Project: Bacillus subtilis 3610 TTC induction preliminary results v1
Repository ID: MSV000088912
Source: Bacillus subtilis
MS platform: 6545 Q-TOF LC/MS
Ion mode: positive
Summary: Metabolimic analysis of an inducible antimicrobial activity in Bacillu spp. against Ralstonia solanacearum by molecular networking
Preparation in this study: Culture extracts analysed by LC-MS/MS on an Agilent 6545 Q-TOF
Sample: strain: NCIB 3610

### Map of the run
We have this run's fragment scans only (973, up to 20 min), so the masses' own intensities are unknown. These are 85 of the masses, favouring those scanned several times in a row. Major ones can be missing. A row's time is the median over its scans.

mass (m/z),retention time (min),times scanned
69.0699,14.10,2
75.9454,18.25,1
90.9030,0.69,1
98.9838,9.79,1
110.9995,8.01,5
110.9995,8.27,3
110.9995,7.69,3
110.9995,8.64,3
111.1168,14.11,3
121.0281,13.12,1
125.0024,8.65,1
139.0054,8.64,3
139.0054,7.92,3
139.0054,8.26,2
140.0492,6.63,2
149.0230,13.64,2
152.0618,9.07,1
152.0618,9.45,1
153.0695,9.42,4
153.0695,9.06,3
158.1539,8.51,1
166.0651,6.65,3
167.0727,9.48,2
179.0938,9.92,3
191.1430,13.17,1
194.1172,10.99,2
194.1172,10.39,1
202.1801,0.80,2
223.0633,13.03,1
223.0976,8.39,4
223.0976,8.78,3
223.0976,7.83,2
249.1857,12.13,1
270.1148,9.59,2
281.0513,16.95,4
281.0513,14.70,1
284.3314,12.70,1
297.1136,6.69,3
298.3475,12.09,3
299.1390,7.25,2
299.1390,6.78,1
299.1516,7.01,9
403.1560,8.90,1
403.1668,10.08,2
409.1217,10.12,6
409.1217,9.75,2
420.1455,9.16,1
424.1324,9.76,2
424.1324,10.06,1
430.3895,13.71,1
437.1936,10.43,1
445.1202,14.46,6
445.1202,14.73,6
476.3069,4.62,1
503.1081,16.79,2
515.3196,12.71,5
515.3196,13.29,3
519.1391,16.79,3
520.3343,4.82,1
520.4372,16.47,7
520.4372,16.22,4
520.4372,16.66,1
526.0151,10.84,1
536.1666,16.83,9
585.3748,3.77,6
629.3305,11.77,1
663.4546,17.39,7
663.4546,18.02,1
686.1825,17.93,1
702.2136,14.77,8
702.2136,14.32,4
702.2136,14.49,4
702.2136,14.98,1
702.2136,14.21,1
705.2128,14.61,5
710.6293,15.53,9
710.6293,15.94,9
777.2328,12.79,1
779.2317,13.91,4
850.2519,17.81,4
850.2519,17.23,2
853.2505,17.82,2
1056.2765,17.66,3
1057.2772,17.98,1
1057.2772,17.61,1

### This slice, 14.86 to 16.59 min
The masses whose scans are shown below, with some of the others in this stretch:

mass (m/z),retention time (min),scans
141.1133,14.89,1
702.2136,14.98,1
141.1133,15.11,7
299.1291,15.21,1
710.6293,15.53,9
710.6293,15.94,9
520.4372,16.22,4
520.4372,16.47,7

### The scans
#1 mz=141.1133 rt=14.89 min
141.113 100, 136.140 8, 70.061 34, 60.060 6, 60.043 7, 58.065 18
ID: Likely formula C6H12N4 ([M+H]+, ion C6H13N4+).

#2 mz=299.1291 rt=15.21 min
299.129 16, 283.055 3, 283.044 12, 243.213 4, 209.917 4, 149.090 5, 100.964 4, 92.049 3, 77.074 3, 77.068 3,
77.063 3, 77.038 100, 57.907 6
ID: The ion is C19H15N4+. Class: Azoles.
Peak assignments:
- 77.038 C6H5+
- 299.129 C19H15N4+ (precursor)

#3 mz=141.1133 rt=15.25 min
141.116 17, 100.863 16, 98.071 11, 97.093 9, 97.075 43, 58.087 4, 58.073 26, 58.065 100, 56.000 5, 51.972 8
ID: Likely formula C6H12N4 ([M+H]+, ion C6H13N4+).
Candidates for C6H12N4 [M+H]+, with the chance of each:
- Methenamine, C1N2CN3CN1CN(C2)C3 45%
- something else 55%
Peak assignments:
- 58.065 C3H8N+ loss of C3H5N3
- 97.075 C5H9N2+ loss of CH4N2
- 98.071 C4H8N3+ loss of C2H5N

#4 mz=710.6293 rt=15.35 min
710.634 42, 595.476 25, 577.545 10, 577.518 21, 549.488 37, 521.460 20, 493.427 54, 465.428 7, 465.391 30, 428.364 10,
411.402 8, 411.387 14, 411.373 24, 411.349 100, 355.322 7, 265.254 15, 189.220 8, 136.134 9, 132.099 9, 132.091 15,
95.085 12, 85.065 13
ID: The ion is C43H84NO6+. Class: Glycerolipids.
Peak assignments:
- 85.065 C5H9O+
- 95.085 C7H11+
- 355.322 C22H43O3+
- 411.349 C25H47O4+
- 465.391 C29H53O4+
- 465.428 C30H57O3+
- 493.427 C31H57O4+
- 549.488 C35H65O4+ loss of C8H19NO2
- 577.518 C37H69O4+ loss of C6H15NO2
- 710.634 C43H84NO6+ (precursor)

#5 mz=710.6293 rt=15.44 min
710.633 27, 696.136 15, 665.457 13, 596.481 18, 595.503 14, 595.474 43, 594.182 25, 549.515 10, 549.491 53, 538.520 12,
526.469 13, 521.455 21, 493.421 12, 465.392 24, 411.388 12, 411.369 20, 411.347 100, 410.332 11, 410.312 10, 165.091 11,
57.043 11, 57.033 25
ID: Level 3: TG 40:1 | C43H80O6 | [M+NH4]+.
Peak assignments:
- 57.033 C3H5O+
- 165.091 C10H13O2+
- 411.347 C25H47O4+
- 465.392 C29H53O4+
- 521.455 C33H61O4+ loss of C10H23NO2
- 538.520 C34H68NO3+ loss of C9H16O3
- 549.491 C35H65O4+ loss of C8H19NO2
- 710.633 C43H84NO6+ (precursor)

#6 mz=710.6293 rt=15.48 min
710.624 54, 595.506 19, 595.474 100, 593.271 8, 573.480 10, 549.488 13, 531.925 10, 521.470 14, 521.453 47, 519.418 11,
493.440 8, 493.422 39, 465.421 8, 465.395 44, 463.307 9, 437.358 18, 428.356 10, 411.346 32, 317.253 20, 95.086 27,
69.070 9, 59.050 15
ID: Level 3: TG 40:1 | C43H80O6 | [M+NH4]+.
Peak assignments:
- 59.050 C3H7O+
- 69.070 C5H9+
- 95.086 C7H11+
- 411.346 C25H47O4+
- 465.395 C29H53O4+
- 493.422 C31H57O4+
- 521.453 C33H61O4+ loss of C10H23NO2
- 549.488 C35H65O4+ loss of C8H19NO2
- 710.624 C43H84NO6+ (precursor)

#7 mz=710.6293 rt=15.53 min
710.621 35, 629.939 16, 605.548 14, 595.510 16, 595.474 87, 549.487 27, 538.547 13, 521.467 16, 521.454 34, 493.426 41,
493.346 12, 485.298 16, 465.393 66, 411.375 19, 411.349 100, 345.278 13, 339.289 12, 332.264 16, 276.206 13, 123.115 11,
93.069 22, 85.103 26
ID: Lipid: TG 40:1 (C43H80O6, [M+NH4]+). Only the total of carbons and double bonds is known.
Peak assignments:
- 339.289 C21H39O3+
- 345.278 C23H37O2+
- 411.349 C25H47O4+
- 465.393 C29H53O4+
- 493.426 C31H57O4+
- 521.454 C33H61O4+ loss of C10H23NO2
- 549.487 C35H65O4+ loss of C8H19NO2
- 605.548 C39H73O4+ loss of C4H11NO2
- 710.621 C43H84NO6+ (precursor)

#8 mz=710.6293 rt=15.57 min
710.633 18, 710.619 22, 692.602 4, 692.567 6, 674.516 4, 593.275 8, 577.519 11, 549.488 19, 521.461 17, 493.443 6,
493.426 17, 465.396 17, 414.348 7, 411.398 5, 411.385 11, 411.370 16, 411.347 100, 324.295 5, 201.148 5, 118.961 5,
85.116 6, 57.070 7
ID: Level 3: TG 40:1 | C43H80O6 | [M+NH4]+. Sum composition; the individual chains are not resolved.
Peak assignments:
- 57.070 C4H9+
- 201.148 C11H21O3+
- 411.347 C25H47O4+
- 411.385 C26H51O3+
- 465.396 C29H53O4+
- 493.426 C31H57O4+
- 549.488 C35H65O4+ loss of C8H19NO2
- 577.519 C37H69O4+ loss of C6H15NO2
- 710.633 C43H84NO6+ (precursor)

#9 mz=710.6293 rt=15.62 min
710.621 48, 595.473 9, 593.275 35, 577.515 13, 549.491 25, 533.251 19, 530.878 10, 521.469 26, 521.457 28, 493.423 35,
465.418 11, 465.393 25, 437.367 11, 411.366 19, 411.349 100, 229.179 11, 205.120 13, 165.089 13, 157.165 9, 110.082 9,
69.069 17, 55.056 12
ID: Level 3: TG 40:1 | C43H80O6 | [M+NH4]+. Only the total of carbons and double bonds is known.
Peak assignments:
- 69.069 C5H9+
- 229.179 C13H25O3+
- 411.349 C25H47O4+
- 465.393 C29H53O4+
- 493.423 C31H57O4+
- 521.457 C33H61O4+ loss of C10H23NO2
- 577.515 C37H69O4+ loss of C6H15NO2
- 710.621 C43H84NO6+ (precursor)

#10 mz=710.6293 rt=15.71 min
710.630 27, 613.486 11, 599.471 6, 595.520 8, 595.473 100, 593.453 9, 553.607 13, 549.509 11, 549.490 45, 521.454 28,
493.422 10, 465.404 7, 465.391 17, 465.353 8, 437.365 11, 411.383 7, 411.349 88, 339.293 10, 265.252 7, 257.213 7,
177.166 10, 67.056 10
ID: triacylglycerol; TG 40:1; C43H80O6; [M+NH4]+. Sum composition; the individual chains are not resolved.
Peak assignments:
- 265.252 C18H33O+
- 411.349 C25H47O4+
- 411.383 C26H51O3+
- 465.391 C29H53O4+
- 493.422 C31H57O4+
- 521.454 C33H61O4+ loss of C10H23NO2
- 549.490 C35H65O4+ loss of C8H19NO2
- 710.630 C43H84NO6+ (precursor)

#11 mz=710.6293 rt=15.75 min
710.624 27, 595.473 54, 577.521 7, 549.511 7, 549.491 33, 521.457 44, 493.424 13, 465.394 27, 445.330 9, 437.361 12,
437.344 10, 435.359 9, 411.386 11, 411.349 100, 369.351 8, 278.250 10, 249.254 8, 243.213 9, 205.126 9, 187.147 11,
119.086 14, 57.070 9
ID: [M+NH4]+ of TG 40:1, C43H80O6 (rule-based lipid annotation). Only the total of carbons and double bonds is known.
Peak assignments:
- 57.070 C4H9+
- 119.086 C9H11+
- 187.147 C14H19+
- 369.351 C27H45+
- 411.349 C25H47O4+
- 437.361 C27H49O4+
- 465.394 C29H53O4+
- 493.424 C31H57O4+
- 521.457 C33H61O4+ loss of C10H23NO2
- 710.624 C43H84NO6+ (precursor)

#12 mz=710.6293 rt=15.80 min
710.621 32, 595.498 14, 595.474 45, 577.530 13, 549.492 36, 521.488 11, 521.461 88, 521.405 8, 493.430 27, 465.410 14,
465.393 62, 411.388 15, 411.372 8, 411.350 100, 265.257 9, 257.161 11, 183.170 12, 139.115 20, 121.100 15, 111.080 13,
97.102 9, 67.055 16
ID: Level 3: TG 40:1 | C43H80O6 | [M+NH4]+.
Peak assignments:
- 67.055 C5H7+
- 97.102 C7H13+
- 111.080 C7H11O+
- 465.393 C29H53O4+
- 710.621 C43H84NO6+ (precursor)

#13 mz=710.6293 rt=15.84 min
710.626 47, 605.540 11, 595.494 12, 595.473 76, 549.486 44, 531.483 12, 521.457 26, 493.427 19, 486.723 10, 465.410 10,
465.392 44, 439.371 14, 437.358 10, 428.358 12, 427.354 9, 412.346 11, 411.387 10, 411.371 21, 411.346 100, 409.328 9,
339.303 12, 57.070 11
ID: The ion is C43H84NO6+. Class: Glycerolipids.
Peak assignments:
- 57.070 C4H9+
- 339.303 C25H39+
- 411.346 C25H47O4+
- 465.392 C29H53O4+
- 493.427 C31H57O4+
- 521.457 C33H61O4+ loss of C10H23NO2
- 549.486 C35H65O4+ loss of C8H19NO2
- 595.494 C36H67O6+ loss of C7H17N
- 605.540 C38H71NO4+•
- 710.626 C43H84NO6+ (precursor)

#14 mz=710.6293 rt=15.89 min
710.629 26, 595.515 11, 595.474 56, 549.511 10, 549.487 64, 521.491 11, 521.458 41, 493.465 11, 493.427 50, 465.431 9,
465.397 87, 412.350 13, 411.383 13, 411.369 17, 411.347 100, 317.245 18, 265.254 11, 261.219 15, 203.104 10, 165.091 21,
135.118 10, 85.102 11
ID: triacylglycerol; TG 40:1; C43H80O6; [M+NH4]+.
Peak assignments:
- 85.102 C6H13+
- 135.118 C10H15+
- 165.091 C10H13O2+
- 261.219 C18H29O+
- 411.347 C25H47O4+
- 411.383 C26H51O3+
- 465.431 C30H57O3+
- 493.427 C31H57O4+
- 521.458 C33H61O4+ loss of C10H23NO2
- 521.491 C34H65O3+ loss of C9H19NO3
- 549.487 C35H65O4+ loss of C8H19NO2
- 710.629 C43H84NO6+ (precursor)

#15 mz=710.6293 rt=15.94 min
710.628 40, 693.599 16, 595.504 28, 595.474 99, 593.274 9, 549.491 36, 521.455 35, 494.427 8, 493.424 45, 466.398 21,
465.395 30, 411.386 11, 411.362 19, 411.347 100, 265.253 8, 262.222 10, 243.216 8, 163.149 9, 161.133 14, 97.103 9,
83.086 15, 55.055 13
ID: Lipid: TG 40:1 (C43H80O6, [M+NH4]+). Only the total of carbons and double bonds is known.
Peak assignments:
- 55.055 C4H7+
- 83.086 C6H11+
- 161.133 C12H17+
- 163.149 C12H19+
- 265.253 C18H33O+
- 411.347 C25H47O4+
- 465.395 C29H53O4+
- 493.424 C31H57O4+
- 521.455 C33H61O4+ loss of C10H23NO2
- 693.599 C43H81O6+ loss of NH3
- 710.628 C43H84NO6+ (precursor)

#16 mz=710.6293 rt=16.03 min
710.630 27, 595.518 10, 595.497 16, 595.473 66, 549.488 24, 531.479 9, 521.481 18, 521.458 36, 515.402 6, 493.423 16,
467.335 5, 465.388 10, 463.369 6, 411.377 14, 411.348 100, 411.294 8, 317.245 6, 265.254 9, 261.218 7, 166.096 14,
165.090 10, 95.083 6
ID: Lipid: TG 40:1 (C43H80O6, [M+NH4]+).
Peak assignments:
- 165.090 C10H13O2+
- 411.348 C25H47O4+
- 493.423 C31H57O4+
- 521.458 C33H61O4+ loss of C10H23NO2
- 549.488 C35H65O4+ loss of C8H19NO2
- 710.630 C43H84NO6+ (precursor)

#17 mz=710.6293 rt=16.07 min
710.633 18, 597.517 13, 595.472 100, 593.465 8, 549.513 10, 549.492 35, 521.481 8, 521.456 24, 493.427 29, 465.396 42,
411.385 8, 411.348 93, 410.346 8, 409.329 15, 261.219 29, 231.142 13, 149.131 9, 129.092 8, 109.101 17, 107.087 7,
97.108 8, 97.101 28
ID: triacylglycerol; TG 40:1; C43H80O6; [M+NH4]+.
Peak assignments:
- 97.101 C7H13+
- 109.101 C8H13+
- 261.219 C18H29O+
- 409.329 C25H45O4+
- 411.348 C25H47O4+
- 411.385 C26H51O3+
- 493.427 C31H57O4+
- 521.456 C33H61O4+ loss of C10H23NO2
- 710.633 C43H84NO6+ (precursor)

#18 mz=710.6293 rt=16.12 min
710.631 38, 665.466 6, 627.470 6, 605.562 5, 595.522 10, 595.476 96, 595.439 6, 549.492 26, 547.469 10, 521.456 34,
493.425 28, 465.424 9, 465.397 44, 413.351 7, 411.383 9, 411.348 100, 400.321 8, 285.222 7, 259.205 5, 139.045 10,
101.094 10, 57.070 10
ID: triacylglycerol; TG 40:1; C43H80O6; [M+NH4]+.
Peak assignments:
- 57.070 C4H9+
- 259.205 C18H27O+
- 285.222 C20H29O+
- 411.348 C25H47O4+
- 411.383 C26H51O3+
- 493.425 C31H57O4+
- 521.456 C33H61O4+ loss of C10H23NO2
- 710.631 C43H84NO6+ (precursor)

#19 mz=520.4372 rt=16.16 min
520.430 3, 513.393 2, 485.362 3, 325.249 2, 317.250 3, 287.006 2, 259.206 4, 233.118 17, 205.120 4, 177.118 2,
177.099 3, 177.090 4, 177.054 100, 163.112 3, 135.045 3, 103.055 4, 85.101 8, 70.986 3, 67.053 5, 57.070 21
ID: Likely formula C32H54O4 ([M+NH4]+, ion C32H58NO4+).
Peak assignments:
- 57.070 C4H9+
- 85.101 C6H13+
- 177.054 C10H9O3+
- 177.090 C11H13O2+
- 233.118 C14H17O3+
- 520.430 C32H58NO4+ (precursor)

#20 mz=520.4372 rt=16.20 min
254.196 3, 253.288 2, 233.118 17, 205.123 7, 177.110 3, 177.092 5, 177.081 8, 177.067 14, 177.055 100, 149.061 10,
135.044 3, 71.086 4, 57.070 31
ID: Likely formula C32H54O4 ([M+NH4]+, ion C32H58NO4+).
Peak assignments:
- 57.070 C4H9+
- 71.086 C5H11+
- 177.055 C10H9O3+
- 205.123 C13H17O2+
- 233.118 C14H17O3+

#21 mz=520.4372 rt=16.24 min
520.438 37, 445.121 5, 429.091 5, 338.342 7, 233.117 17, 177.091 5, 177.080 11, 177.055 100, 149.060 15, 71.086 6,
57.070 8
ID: Likely formula C32H54O4 ([M+NH4]+, ion C32H58NO4+).
Peak assignments:
- 57.070 C4H9+
- 71.086 C5H11+
- 149.060 C9H9O2+
- 177.055 C10H9O3+
- 177.091 C11H13O2+
- 233.117 C14H17O3+
- 338.342 C22H44NO+ loss of C10H14O3
- 520.438 C32H58NO4+ (precursor)

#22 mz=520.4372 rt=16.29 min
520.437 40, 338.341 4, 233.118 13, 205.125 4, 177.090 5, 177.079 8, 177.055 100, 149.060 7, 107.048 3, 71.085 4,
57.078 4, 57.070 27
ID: Likely formula C32H54O4 ([M+NH4]+, ion C32H58NO4+).
Peak assignments:
- 57.070 C4H9+
- 71.085 C5H11+
- 149.060 C9H9O2+
- 177.055 C10H9O3+
- 177.090 C11H13O2+
- 233.118 C14H17O3+
- 338.341 C22H44NO+ loss of C10H14O3
- 520.437 C32H58NO4+ (precursor)

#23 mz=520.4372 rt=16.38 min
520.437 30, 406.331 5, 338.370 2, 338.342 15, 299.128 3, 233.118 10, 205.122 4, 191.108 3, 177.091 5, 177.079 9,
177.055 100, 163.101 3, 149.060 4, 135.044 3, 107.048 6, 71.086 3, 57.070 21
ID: Likely formula C32H54O4 ([M+NH4]+, ion C32H58NO4+).
Peak assignments:
- 57.070 C4H9+
- 177.055 C10H9O3+
- 177.091 C11H13O2+
- 233.118 C14H17O3+
- 338.342 C22H44NO+ loss of C10H14O3
- 406.331 C25H44NO3+ loss of C7H14O
- 520.437 C32H58NO4+ (precursor)

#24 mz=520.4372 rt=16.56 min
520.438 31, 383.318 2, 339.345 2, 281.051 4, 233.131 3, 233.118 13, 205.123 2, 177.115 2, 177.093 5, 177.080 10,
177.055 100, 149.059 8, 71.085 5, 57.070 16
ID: Likely formula C32H54O4 ([M+NH4]+, ion C32H58NO4+).
Peak assignments:
- 57.070 C4H9+
- 71.085 C5H11+
- 149.059 C9H9O2+
- 177.055 C10H9O3+
- 233.118 C14H17O3+
- 520.438 C32H58NO4+ (precursor)

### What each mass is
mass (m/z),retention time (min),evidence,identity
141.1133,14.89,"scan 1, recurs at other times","probably C6H12N4 [M+H]+ (perhaps background, or a peak's tail)"
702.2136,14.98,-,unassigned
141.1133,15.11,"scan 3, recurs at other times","probably C6H12N4 [M+H]+ (perhaps background, or a peak's tail)"
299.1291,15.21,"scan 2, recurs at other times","C19H15N4+ (perhaps background, or a peak's tail)"
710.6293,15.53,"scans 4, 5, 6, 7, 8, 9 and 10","TG 40:1, C43H80O6 [M+NH4]+"
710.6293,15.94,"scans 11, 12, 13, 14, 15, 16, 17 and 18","TG 40:1, C43H80O6 [M+NH4]+"
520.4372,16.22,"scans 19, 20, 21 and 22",probably C32H54O4 [M+NH4]+
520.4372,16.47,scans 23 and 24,probably C32H54O4 [M+NH4]+